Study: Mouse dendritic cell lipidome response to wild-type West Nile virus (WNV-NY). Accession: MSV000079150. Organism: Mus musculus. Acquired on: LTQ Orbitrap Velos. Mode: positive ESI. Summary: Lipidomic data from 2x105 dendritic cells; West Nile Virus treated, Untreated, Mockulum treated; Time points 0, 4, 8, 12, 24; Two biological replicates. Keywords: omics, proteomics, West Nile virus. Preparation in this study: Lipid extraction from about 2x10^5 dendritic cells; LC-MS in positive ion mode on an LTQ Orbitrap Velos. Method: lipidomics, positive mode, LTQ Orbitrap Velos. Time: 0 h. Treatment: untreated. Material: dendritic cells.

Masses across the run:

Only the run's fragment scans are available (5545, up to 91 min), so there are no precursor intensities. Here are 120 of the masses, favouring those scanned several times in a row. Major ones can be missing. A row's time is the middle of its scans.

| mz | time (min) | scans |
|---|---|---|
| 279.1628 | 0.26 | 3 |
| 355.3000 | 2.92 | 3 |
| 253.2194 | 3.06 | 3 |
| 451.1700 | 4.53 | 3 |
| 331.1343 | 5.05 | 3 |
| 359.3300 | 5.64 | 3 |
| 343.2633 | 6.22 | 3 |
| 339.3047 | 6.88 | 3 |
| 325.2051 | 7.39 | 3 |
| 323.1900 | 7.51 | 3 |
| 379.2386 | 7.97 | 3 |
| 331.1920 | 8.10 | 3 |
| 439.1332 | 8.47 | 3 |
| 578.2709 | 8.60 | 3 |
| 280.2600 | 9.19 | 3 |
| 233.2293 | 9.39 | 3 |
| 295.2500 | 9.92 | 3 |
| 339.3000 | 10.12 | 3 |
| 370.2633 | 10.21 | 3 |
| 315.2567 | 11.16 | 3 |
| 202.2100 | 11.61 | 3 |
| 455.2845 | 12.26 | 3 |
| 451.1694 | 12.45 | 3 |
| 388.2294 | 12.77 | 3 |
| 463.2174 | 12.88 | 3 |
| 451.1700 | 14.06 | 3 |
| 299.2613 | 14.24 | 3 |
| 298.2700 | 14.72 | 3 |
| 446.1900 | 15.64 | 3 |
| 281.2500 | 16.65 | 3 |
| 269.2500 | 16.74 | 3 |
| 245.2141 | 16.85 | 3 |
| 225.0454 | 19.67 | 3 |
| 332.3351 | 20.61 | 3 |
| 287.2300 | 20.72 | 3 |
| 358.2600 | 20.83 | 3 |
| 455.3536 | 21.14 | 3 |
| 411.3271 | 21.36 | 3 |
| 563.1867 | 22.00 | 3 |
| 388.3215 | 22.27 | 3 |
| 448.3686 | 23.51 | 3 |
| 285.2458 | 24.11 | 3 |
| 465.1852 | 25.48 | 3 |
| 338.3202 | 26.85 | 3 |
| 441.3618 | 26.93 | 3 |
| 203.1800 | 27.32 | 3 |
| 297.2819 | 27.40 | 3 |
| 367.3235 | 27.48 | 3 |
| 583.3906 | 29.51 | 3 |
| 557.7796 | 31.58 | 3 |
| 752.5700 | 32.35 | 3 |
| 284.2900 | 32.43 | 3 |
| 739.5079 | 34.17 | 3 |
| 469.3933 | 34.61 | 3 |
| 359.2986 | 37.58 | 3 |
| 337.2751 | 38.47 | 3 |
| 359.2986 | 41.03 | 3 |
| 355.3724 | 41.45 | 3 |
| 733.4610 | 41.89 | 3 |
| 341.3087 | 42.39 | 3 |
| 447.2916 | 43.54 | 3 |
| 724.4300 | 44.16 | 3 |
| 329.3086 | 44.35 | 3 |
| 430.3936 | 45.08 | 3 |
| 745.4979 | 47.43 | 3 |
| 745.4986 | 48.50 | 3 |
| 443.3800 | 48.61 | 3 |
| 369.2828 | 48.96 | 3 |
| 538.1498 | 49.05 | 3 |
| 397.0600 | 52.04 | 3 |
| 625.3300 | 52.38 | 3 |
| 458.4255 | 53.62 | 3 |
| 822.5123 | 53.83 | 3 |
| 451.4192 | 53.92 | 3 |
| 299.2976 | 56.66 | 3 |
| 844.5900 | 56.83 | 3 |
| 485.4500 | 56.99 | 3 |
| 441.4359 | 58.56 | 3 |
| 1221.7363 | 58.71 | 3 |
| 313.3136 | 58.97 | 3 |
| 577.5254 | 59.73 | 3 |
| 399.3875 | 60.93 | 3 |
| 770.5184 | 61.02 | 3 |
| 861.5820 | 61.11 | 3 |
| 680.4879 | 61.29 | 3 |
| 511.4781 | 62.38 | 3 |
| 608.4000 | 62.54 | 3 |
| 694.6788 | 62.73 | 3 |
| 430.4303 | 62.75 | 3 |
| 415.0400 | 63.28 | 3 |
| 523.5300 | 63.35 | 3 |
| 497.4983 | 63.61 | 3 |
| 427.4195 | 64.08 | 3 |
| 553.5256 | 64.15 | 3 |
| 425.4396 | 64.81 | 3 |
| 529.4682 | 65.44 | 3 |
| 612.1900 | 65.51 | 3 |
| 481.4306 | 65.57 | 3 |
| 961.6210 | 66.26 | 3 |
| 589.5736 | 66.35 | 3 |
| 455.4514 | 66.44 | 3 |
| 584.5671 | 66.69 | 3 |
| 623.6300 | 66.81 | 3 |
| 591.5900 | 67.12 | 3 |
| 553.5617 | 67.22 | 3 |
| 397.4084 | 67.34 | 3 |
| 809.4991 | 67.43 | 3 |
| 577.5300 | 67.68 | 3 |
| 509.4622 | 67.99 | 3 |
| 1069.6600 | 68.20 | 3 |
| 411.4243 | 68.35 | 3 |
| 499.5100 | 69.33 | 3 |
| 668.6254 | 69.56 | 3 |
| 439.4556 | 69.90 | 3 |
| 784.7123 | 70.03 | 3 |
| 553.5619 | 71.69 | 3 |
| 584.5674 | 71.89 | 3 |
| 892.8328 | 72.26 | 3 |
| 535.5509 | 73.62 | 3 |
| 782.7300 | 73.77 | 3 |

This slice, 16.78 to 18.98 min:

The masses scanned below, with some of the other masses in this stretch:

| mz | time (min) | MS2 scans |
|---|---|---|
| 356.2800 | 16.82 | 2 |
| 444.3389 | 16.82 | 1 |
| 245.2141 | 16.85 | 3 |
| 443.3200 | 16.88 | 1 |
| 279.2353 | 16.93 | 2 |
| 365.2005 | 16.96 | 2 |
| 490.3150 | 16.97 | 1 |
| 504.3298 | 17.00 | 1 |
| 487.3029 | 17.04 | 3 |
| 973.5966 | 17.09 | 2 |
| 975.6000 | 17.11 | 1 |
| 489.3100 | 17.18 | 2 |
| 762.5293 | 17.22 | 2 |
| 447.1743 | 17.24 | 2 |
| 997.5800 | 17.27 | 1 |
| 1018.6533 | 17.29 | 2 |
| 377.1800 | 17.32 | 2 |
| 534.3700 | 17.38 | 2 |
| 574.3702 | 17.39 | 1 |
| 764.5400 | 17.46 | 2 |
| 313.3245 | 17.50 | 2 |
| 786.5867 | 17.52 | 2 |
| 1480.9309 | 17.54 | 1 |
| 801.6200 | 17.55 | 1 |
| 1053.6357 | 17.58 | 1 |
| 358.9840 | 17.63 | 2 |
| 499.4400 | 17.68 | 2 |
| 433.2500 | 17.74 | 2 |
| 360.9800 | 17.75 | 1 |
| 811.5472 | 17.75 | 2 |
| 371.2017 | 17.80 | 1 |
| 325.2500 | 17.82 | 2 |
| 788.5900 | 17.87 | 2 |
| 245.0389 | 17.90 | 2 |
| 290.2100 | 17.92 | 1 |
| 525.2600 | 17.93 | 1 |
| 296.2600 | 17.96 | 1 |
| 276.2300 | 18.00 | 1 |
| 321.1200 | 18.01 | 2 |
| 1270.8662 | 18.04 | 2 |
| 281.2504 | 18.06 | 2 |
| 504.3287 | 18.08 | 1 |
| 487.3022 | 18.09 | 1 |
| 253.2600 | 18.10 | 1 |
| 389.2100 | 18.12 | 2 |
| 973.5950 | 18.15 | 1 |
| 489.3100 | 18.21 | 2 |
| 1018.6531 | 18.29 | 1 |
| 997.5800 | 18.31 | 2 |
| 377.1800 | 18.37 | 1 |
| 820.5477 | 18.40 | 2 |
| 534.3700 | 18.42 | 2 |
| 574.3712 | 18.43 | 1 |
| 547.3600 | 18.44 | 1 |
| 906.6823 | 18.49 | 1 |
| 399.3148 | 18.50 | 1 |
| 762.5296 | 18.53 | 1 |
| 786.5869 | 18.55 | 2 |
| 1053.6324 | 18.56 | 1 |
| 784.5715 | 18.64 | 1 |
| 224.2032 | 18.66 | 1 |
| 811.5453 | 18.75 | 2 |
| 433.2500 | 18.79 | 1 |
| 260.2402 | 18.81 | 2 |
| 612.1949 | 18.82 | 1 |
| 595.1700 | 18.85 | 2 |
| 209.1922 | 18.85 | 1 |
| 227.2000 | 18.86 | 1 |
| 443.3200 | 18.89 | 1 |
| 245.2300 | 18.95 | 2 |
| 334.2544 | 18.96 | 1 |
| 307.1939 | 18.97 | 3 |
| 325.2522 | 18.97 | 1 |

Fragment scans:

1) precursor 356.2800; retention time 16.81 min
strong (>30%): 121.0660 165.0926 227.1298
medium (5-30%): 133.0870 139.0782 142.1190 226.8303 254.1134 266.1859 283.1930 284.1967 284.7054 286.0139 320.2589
Tentatively CC(C)(C)CC(C)(C)c1ccc(OCCOCCOCCO)cc1 (C20H34O4, [M+NH4]+). A better scan would help confirm this.
Fragment ions:
m/z 320.2589 C20H34NO2+ (loss of 2 H2O)
m/z 283.1930 C16H27O4+ (loss of C4H11N)
m/z 227.1298 C12H19O4+ (loss of C8H19N)
m/z 165.0926 C10H13O2+
m/z 139.0782 C8H11O2+
m/z 121.0660 C8H9O+
Ranked candidates for C20H34O4 [M+NH4]+:
CC(C)(C)CC(C)(C)c1ccc(OCCOCCOCCO)cc1 0.53
CCCCCC(C)(C)c1ccc(OCCOCCOCCO)cc1 0.05
other 0.42

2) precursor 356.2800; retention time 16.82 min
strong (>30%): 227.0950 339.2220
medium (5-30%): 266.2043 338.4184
The ion is C20H38NO4+. A better scan would help confirm this. Much of the strong signal is not assigned to this ion.

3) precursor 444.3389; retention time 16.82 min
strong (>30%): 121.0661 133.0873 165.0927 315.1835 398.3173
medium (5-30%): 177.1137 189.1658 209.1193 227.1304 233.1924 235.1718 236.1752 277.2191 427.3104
Ion C24H46NO6+, likely [M+NH4]+ of C24H42O6; structure open.
Fragment ions:
m/z 427.3104 C24H43O6+ (loss of NH3)
m/z 315.1835 C16H27O6+ (loss of C8H19N)
m/z 235.1718 C15H23O2+
m/z 233.1924 C16H25O+
m/z 227.1304 C12H19O4+
m/z 209.1193 C12H17O3+
m/z 189.1658 C14H21+
m/z 165.0927 C10H13O2+
m/z 121.0661 C8H9O+
Ranked candidates for C24H42O6 [M+NH4]+:
CC(C)(C)CC(C)(C)c1ccc(OCCOCCOCCOCCOCCO)cc1 0.52
CCCCCC(C)(C)c1ccc(OCCOCCOCCOCCOCCO)cc1 0.04
other 0.44

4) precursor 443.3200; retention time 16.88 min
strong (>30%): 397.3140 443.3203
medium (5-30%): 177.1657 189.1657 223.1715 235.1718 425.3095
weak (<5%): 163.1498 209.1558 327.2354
Ion C28H43O4+, likely [M+H]+ of C28H42O4; structure open.
Fragment ions:
m/z 443.3203 C28H43O4+ (precursor)
m/z 425.3095 C28H41O3+ (loss of H2O)
m/z 397.3140 C27H41O2+ (loss of CH2O2)
m/z 327.2354 C22H31O2+ (loss of C6H12O2)
m/z 235.1718 C15H23O2+
m/z 223.1715 C14H23O2+
m/z 209.1558 C13H21O2+
m/z 189.1657 C14H21+
m/z 177.1657 C13H21+
m/z 163.1498 C12H19+

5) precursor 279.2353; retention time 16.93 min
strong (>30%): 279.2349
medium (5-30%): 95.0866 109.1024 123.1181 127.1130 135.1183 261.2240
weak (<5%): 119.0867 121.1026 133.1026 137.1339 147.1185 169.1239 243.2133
The ion is C18H31O2+.
Fragment ions:
m/z 279.2349 C18H31O2+ (precursor)
m/z 261.2240 C18H29O+ (loss of H2O)
m/z 243.2133 C18H27+ (loss of 2 H2O)
m/z 169.1239 C10H17O2+ (loss of C8H14)
m/z 147.1185 C11H15+ (loss of C7H16O2)
m/z 137.1339 C10H17+ (loss of C8H14O2)
m/z 135.1183 C10H15+ (loss of C8H16O2)
m/z 133.1026 C10H13+ (loss of C8H18O2)
m/z 127.1130 C8H15O+ (loss of C10H16O)
m/z 123.1181 C9H15+ (loss of C9H16O2)
m/z 121.1026 C9H13+ (loss of C9H18O2)
m/z 119.0867 C9H11+ (loss of C9H20O2)
m/z 109.1024 C8H13+ (loss of C10H18O2)
m/z 95.0866 C7H11+ (loss of C11H20O2)

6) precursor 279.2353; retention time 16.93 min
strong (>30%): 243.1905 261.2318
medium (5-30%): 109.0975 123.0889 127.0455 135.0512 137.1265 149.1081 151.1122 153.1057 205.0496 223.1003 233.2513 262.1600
The ion is C18H31O2+. A better scan would help confirm this. Much of the strong signal is not assigned to this ion.

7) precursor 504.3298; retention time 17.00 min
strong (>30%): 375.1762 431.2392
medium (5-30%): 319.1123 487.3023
Tentative composition C29H47NO4P+.
Fragment ions:
m/z 487.3023 C29H44O4P+ (loss of NH3)
m/z 431.2392 C25H36O4P+ (loss of C4H11N)
m/z 375.1762 C21H28O4P+ (loss of C8H19N)
m/z 319.1123 C17H20O4P+ (loss of C12H27N)
Ranked candidates for C29H43O4P [M+NH4]+:
CC(C)(C)c1cc2c(c(C(C)(C)C)c1)OP(=O)(O)Oc1c(cc(C(C)(C)C)cc1C(C)(C)C)C2 0.47
other 0.53

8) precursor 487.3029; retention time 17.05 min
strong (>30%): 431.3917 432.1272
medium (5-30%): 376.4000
Tentative composition C29H44O4P+. A better scan would help confirm this. Much of the strong signal is not assigned to this ion.

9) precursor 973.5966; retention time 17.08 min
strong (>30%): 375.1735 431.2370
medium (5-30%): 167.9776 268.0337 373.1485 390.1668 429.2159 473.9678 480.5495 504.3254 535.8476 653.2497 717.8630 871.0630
Ion C58H87O8P2+, likely [2M+H]+ of C29H43O4P; structure open. This ion alone may not settle the call.
Fragment ions:
m/z 653.2497 C35H43O8P2+

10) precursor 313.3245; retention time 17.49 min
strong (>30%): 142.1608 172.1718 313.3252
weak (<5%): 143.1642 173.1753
Ion C19H41N2O+, likely [M+H]+ of C19H40N2O; structure open.
Fragment ions:
m/z 313.3252 C19H41N2O+ (precursor)
m/z 172.1718 C10H22NO+ (loss of C9H19N)
m/z 142.1608 C9H20N+ (loss of C10H21NO)
Ranked candidates for C19H40N2O [M+H]+:
CCCCCCCCNCCC(=O)NCCCCCCCC (in silico) 0.10
other 0.90

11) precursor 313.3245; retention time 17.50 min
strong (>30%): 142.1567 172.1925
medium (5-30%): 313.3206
The ion is C19H41N2O+. A better scan would help confirm this.

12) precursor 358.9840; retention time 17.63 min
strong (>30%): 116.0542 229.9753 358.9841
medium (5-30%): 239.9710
Reads as aluminium adduct ion (AlC15H8O7S+).

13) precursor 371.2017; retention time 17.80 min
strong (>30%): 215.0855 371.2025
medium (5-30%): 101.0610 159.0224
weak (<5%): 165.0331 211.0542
Likely metal adduct ion.

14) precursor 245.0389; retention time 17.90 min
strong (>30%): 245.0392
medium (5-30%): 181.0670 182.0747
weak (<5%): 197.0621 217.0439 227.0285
Tentative composition C14H10ClO2+.
Fragment ions:
m/z 245.0392 C14H10ClO2+ (precursor)
m/z 227.0285 C14H8ClO+ (loss of H2O)
m/z 217.0439 C13H10ClO+ (loss of CO)
m/z 197.0621 C13H9O2+ (loss of CHCl)
m/z 181.0670 C13H9O+ (loss of CHClO)

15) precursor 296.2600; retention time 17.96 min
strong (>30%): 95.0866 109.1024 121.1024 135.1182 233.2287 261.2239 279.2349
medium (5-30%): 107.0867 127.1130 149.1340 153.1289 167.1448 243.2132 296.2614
Tentative composition C18H34NO2+.
Fragment ions:
m/z 296.2614 C18H34NO2+ (precursor)
m/z 279.2349 C18H31O2+ (loss of NH3)
m/z 261.2239 C18H29O+ (loss of H2O + NH3)
m/z 243.2132 C18H27+ (loss of 2 H2O + NH3)
m/z 233.2287 C17H29+ (loss of CH5NO2)
m/z 167.1448 C11H19O+ (loss of C7H15NO)
m/z 153.1289 C10H17O+ (loss of C8H17NO)
m/z 149.1340 C11H17+ (loss of C7H17NO2)
m/z 135.1182 C10H15+ (loss of C8H19NO2)
m/z 127.1130 C8H15O+ (loss of C10H19NO)
m/z 121.1024 C9H13+ (loss of C9H21NO2)
m/z 109.1024 C8H13+ (loss of C10H21NO2)
m/z 107.0867 C8H11+ (loss of C10H23NO2)
m/z 95.0866 C7H11+

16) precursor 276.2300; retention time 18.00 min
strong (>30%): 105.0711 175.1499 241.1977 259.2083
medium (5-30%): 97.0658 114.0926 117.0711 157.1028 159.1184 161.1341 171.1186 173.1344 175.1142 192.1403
Ion C18H30NO+, likely [M+H]+ of C18H29NO; structure open.
Fragment ions:
m/z 259.2083 C18H27O+ (loss of NH3)
m/z 241.1977 C18H25+ (loss of H2O + NH3)
m/z 192.1403 C12H18NO+ (loss of C6H12)
m/z 175.1499 C13H19+ (loss of C5H11NO)
m/z 175.1142 C12H15O+ (loss of C6H15N)
m/z 173.1344 C13H17+ (loss of C5H13NO)
m/z 161.1341 C12H17+ (loss of C6H13NO)
m/z 159.1184 C12H15+ (loss of C6H15NO)
m/z 117.0711 C9H9+ (loss of C9H21NO)
m/z 114.0926 C6H12NO+ (loss of C12H18)
m/z 105.0711 C8H9+ (loss of C10H21NO)
m/z 97.0658 C6H9O+ (loss of C12H21N)

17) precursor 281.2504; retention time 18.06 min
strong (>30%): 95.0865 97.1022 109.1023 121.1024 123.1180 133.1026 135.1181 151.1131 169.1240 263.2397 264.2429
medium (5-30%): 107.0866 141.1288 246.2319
Tentative composition C18H33O2+. A better scan would help confirm this.
Fragment ions:
m/z 263.2397 C18H31O+ (loss of H2O)
m/z 169.1240 C10H17O2+ (loss of C8H16)
m/z 151.1131 C10H15O+ (loss of C8H18O)
m/z 141.1288 C9H17O+ (loss of C9H16O)
m/z 135.1181 C10H15+ (loss of C8H18O2)
m/z 133.1026 C10H13+
m/z 123.1180 C9H15+ (loss of C9H18O2)
m/z 121.1024 C9H13+ (loss of C9H20O2)
m/z 109.1023 C8H13+ (loss of C10H20O2)
m/z 107.0866 C8H11+ (loss of C10H22O2)
m/z 97.1022 C7H13+ (loss of C11H20O2)
m/z 95.0865 C7H11+ (loss of C11H22O2)

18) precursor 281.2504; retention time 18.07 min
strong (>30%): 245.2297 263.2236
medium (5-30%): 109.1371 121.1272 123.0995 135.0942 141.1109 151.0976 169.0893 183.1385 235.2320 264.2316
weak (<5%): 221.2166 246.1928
The ion is C18H33O2+. A better scan would help confirm this. Much of the strong signal is not assigned to this ion.

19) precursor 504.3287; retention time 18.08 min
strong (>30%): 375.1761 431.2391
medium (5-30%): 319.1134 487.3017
Tentative composition C29H47NO4P+.
Fragment ions:
m/z 487.3017 C29H44O4P+ (loss of NH3)
m/z 431.2391 C25H36O4P+ (loss of C4H11N)
m/z 375.1761 C21H28O4P+ (loss of C8H19N)
m/z 319.1134 C17H20O4P+ (loss of C12H27N)
Ranked candidates for C29H43O4P [M+NH4]+:
CC(C)(C)c1cc2c(c(C(C)(C)C)c1)OP(=O)(O)Oc1c(cc(C(C)(C)C)cc1C(C)(C)C)C2 0.47
other 0.53

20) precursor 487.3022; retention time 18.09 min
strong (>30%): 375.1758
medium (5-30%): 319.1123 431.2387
Ion C29H44O4P+, likely [M+H]+ of C29H43O4P; structure open.
Fragment ions:
m/z 431.2387 C25H36O4P+ (loss of C4H8)
m/z 375.1758 C21H28O4P+ (loss of C8H16)
m/z 319.1123 C17H20O4P+ (loss of C12H24)
Ranked candidates for C29H43O4P [M+H]+:
CC(C)(C)c1cc2c(c(C(C)(C)C)c1)OP(=O)(O)Oc1c(cc(C(C)(C)C)cc1C(C)(C)C)C2 0.53
CC(C)(C)c1ccc2c(C(C)(C)C)c1Cc1c(C(C)(C)C)ccc(c1C(C)(C)C)OP(=O)(O)O2 0.04
COP1(=O)Oc2c(cc(C(C)(C)C)cc2C(C)(C)C)-c2cc(C(C)(C)C)cc(C(C)(C)C)c2O1 0.04
CC(C)(C)c1cc2c(c(C(C)(C)C)c1)Cc1c(cc(C(C)(C)C)cc1C(C)(C)C)OP(=O)(O)O2 0.04
other 0.35

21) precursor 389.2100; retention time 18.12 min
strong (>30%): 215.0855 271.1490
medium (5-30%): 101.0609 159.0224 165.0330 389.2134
Ion C19H34O6P+, likely [M+H]+ of C19H33O6P; structure open. Likely class: Benzene and substituted derivatives.
Fragment ions:
m/z 389.2134 C19H34O6P+ (precursor)
m/z 271.1490 C14H24O3P+ (loss of C5H10O3)
m/z 215.0855 C10H16O3P+ (loss of C9H18O3)
m/z 165.0330 C5H10O4P+
m/z 159.0224 C6H8O3P+
m/z 101.0609 C5H9O2+
Ranked candidates for C19H33O6P [M+H]+:
CC(C)(C)c1ccc(OP(O)OCC(CO)(CO)CO)c(C(C)(C)C)c1 0.50
other 0.50

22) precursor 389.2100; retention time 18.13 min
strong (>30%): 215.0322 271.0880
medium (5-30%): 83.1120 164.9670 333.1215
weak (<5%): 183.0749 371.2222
Tentative composition C19H34O6P+. A better scan would help confirm this. Much of the strong signal is not assigned to this ion.

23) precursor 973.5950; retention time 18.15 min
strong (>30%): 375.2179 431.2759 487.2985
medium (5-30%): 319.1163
Ion C58H87O8P2+, likely [2M+H]+ of C29H43O4P; structure open. This ion alone may not settle the call.

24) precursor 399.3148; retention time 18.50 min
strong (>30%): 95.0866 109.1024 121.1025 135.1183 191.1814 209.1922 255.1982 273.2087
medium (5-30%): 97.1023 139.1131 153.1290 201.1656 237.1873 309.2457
Tentative composition C23H43O5+.
Fragment ions:
m/z 309.2457 C19H33O3+ (loss of C4H10O2)
m/z 273.2087 C15H29O4+ (loss of C8H14O)
m/z 255.1982 C15H27O3+ (loss of C8H16O2)
m/z 237.1873 C15H25O2+ (loss of C8H18O3)
m/z 209.1922 C14H25O+ (loss of C9H18O4)
m/z 201.1656 C15H21+
m/z 191.1814 C14H23+
m/z 153.1290 C10H17O+
m/z 139.1131 C9H15O+
m/z 135.1183 C10H15+
m/z 121.1025 C9H13+
m/z 109.1024 C8H13+
m/z 97.1023 C7H13+
m/z 95.0866 C7H11+

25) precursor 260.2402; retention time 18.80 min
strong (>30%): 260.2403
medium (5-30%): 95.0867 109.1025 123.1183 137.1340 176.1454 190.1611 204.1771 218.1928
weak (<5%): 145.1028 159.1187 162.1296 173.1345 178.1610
Ion C18H30N+, likely [M+H]+ of C18H29N; structure open.
Fragment ions:
m/z 260.2403 C18H30N+ (precursor)
m/z 218.1928 C15H24N+ (loss of C3H6)
m/z 204.1771 C14H22N+ (loss of C4H8)
m/z 190.1611 C13H20N+ (loss of C5H10)
m/z 178.1610 C12H20N+ (loss of C6H10)
m/z 176.1454 C12H18N+ (loss of C6H12)
m/z 173.1345 C13H17+ (loss of C5H13N)
m/z 162.1296 C11H16N+ (loss of C7H14)
m/z 159.1187 C12H15+ (loss of C6H15N)
m/z 145.1028 C11H13+ (loss of C7H17N)
m/z 137.1340 C10H17+ (loss of C8H13N)
m/z 123.1183 C9H15+ (loss of C9H15N)
m/z 109.1025 C8H13+ (loss of C10H17N)
m/z 95.0867 C7H11+ (loss of C11H19N)

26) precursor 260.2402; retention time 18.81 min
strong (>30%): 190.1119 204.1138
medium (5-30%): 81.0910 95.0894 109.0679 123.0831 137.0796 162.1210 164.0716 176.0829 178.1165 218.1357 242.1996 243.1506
The ion is C18H30N+. A better scan would help confirm this. Much of the strong signal is not assigned to this ion.

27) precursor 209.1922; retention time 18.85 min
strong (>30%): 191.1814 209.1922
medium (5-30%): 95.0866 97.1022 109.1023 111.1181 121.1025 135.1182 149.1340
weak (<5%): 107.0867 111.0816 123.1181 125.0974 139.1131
The ion is C14H25O+.
Fragment ions:
m/z 209.1922 C14H25O+ (precursor)
m/z 191.1814 C14H23+ (loss of H2O)
m/z 149.1340 C11H17+ (loss of C3H8O)
m/z 139.1131 C9H15O+ (loss of C5H10)
m/z 135.1182 C10H15+ (loss of C4H10O)
m/z 125.0974 C8H13O+ (loss of C6H12)
m/z 123.1181 C9H15+ (loss of C5H10O)
m/z 121.1025 C9H13+ (loss of C5H12O)
m/z 111.1181 C8H15+ (loss of C6H10O)
m/z 111.0816 C7H11O+ (loss of C7H14)
m/z 109.1023 C8H13+ (loss of C6H12O)
m/z 107.0867 C8H11+ (loss of C6H14O)
m/z 97.1022 C7H13+ (loss of C7H12O)
m/z 95.0866 C7H11+ (loss of C7H14O)

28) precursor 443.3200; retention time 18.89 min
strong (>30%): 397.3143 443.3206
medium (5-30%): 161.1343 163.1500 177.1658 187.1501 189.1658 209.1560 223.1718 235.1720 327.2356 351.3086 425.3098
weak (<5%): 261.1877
Ion C28H43O4+, likely [M+H]+ of C28H42O4; structure open.
Fragment ions:
m/z 443.3206 C28H43O4+ (precursor)
m/z 425.3098 C28H41O3+ (loss of H2O)
m/z 397.3143 C27H41O2+ (loss of CH2O2)
m/z 351.3086 C26H39+ (loss of C2H4O4)
m/z 327.2356 C22H31O2+ (loss of C6H12O2)
m/z 261.1877 C17H25O2+ (loss of C11H18O2)
m/z 235.1720 C15H23O2+
m/z 223.1718 C14H23O2+
m/z 209.1560 C13H21O2+
m/z 189.1658 C14H21+
m/z 187.1501 C14H19+
m/z 177.1658 C13H21+
m/z 163.1500 C12H19+
m/z 161.1343 C12H17+

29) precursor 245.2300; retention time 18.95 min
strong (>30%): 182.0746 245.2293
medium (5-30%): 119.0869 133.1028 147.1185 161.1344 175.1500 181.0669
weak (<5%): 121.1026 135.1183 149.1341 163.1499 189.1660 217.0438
Tentative composition C18H29+.

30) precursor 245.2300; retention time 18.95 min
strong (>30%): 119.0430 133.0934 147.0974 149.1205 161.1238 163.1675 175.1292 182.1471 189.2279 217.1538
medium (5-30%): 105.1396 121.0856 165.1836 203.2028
Tentative composition C18H29+. A better scan would help confirm this. Much of the strong signal is not assigned to this ion.

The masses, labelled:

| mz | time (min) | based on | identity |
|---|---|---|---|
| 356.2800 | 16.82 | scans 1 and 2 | tentatively CC(C)(C)CC(C)(C)c1ccc(OCCOCCOCCO)cc1, C20H34O4 [M+NH4]+, usually a lab contaminant |
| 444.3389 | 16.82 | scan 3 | probably C24H42O6 [M+NH4]+ |
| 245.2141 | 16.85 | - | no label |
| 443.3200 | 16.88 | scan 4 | probably C28H42O4 [M+H]+ |
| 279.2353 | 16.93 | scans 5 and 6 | C18H31O2+ |
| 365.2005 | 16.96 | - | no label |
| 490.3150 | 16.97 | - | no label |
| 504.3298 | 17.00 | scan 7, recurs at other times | tentatively C29H47NO4P+ (perhaps background, or a peak's tail) |
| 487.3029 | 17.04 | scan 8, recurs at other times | tentatively C29H44O4P+ (the spectrum may be mixed) (perhaps background, or a peak's tail) |
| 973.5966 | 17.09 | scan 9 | probably C29H43O4P [2M+H]+ |
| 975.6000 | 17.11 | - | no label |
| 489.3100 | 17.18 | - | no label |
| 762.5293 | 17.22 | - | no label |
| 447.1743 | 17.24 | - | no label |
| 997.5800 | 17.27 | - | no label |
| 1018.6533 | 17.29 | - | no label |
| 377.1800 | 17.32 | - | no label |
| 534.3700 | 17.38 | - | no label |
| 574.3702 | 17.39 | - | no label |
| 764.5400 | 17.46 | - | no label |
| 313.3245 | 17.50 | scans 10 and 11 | probably C19H40N2O [M+H]+ |
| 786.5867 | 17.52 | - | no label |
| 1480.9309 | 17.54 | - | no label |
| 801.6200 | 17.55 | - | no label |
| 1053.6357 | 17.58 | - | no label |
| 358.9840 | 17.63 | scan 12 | probably an aluminium adduct ion |
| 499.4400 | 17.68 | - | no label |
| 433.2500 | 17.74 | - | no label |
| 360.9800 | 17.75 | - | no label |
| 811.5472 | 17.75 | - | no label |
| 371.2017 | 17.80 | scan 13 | probably a metal adduct ion |
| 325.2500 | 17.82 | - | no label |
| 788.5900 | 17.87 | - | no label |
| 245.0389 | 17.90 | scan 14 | tentatively C14H10ClO2+ |
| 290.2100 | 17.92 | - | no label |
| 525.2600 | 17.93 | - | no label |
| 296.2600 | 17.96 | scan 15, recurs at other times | tentatively C18H34NO2+ (perhaps background, or a peak's tail) |
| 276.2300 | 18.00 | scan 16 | probably C18H29NO [M+H]+ |
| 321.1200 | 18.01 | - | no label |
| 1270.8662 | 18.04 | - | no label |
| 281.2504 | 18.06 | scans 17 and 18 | tentatively C18H33O2+ |
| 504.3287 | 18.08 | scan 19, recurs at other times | tentatively C29H47NO4P+ (perhaps background, or a peak's tail) |
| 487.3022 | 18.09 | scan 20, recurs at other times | probably C29H43O4P [M+H]+ (perhaps background, or a peak's tail) |
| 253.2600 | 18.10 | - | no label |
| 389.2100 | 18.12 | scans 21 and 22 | probably C19H33O6P [M+H]+ |
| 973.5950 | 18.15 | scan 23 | probably C29H43O4P [2M+H]+ |
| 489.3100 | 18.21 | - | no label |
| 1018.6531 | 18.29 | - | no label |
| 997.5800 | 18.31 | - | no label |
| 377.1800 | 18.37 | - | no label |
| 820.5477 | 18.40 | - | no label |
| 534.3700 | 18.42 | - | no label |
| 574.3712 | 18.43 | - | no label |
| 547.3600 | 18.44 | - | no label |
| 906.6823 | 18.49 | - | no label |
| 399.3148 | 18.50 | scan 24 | tentatively C23H43O5+ |
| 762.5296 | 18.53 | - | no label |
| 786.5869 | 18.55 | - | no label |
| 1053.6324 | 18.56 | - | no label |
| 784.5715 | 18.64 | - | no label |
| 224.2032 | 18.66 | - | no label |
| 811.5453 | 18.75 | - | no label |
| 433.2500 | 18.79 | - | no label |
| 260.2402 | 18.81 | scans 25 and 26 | probably C18H29N [M+H]+ |
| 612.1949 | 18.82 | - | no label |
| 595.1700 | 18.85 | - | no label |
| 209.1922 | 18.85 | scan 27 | C14H25O+ |
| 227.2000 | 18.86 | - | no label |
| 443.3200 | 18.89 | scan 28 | probably C28H42O4 [M+H]+ |
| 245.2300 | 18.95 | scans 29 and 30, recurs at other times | tentatively C18H29+ (perhaps background, or a peak's tail) |
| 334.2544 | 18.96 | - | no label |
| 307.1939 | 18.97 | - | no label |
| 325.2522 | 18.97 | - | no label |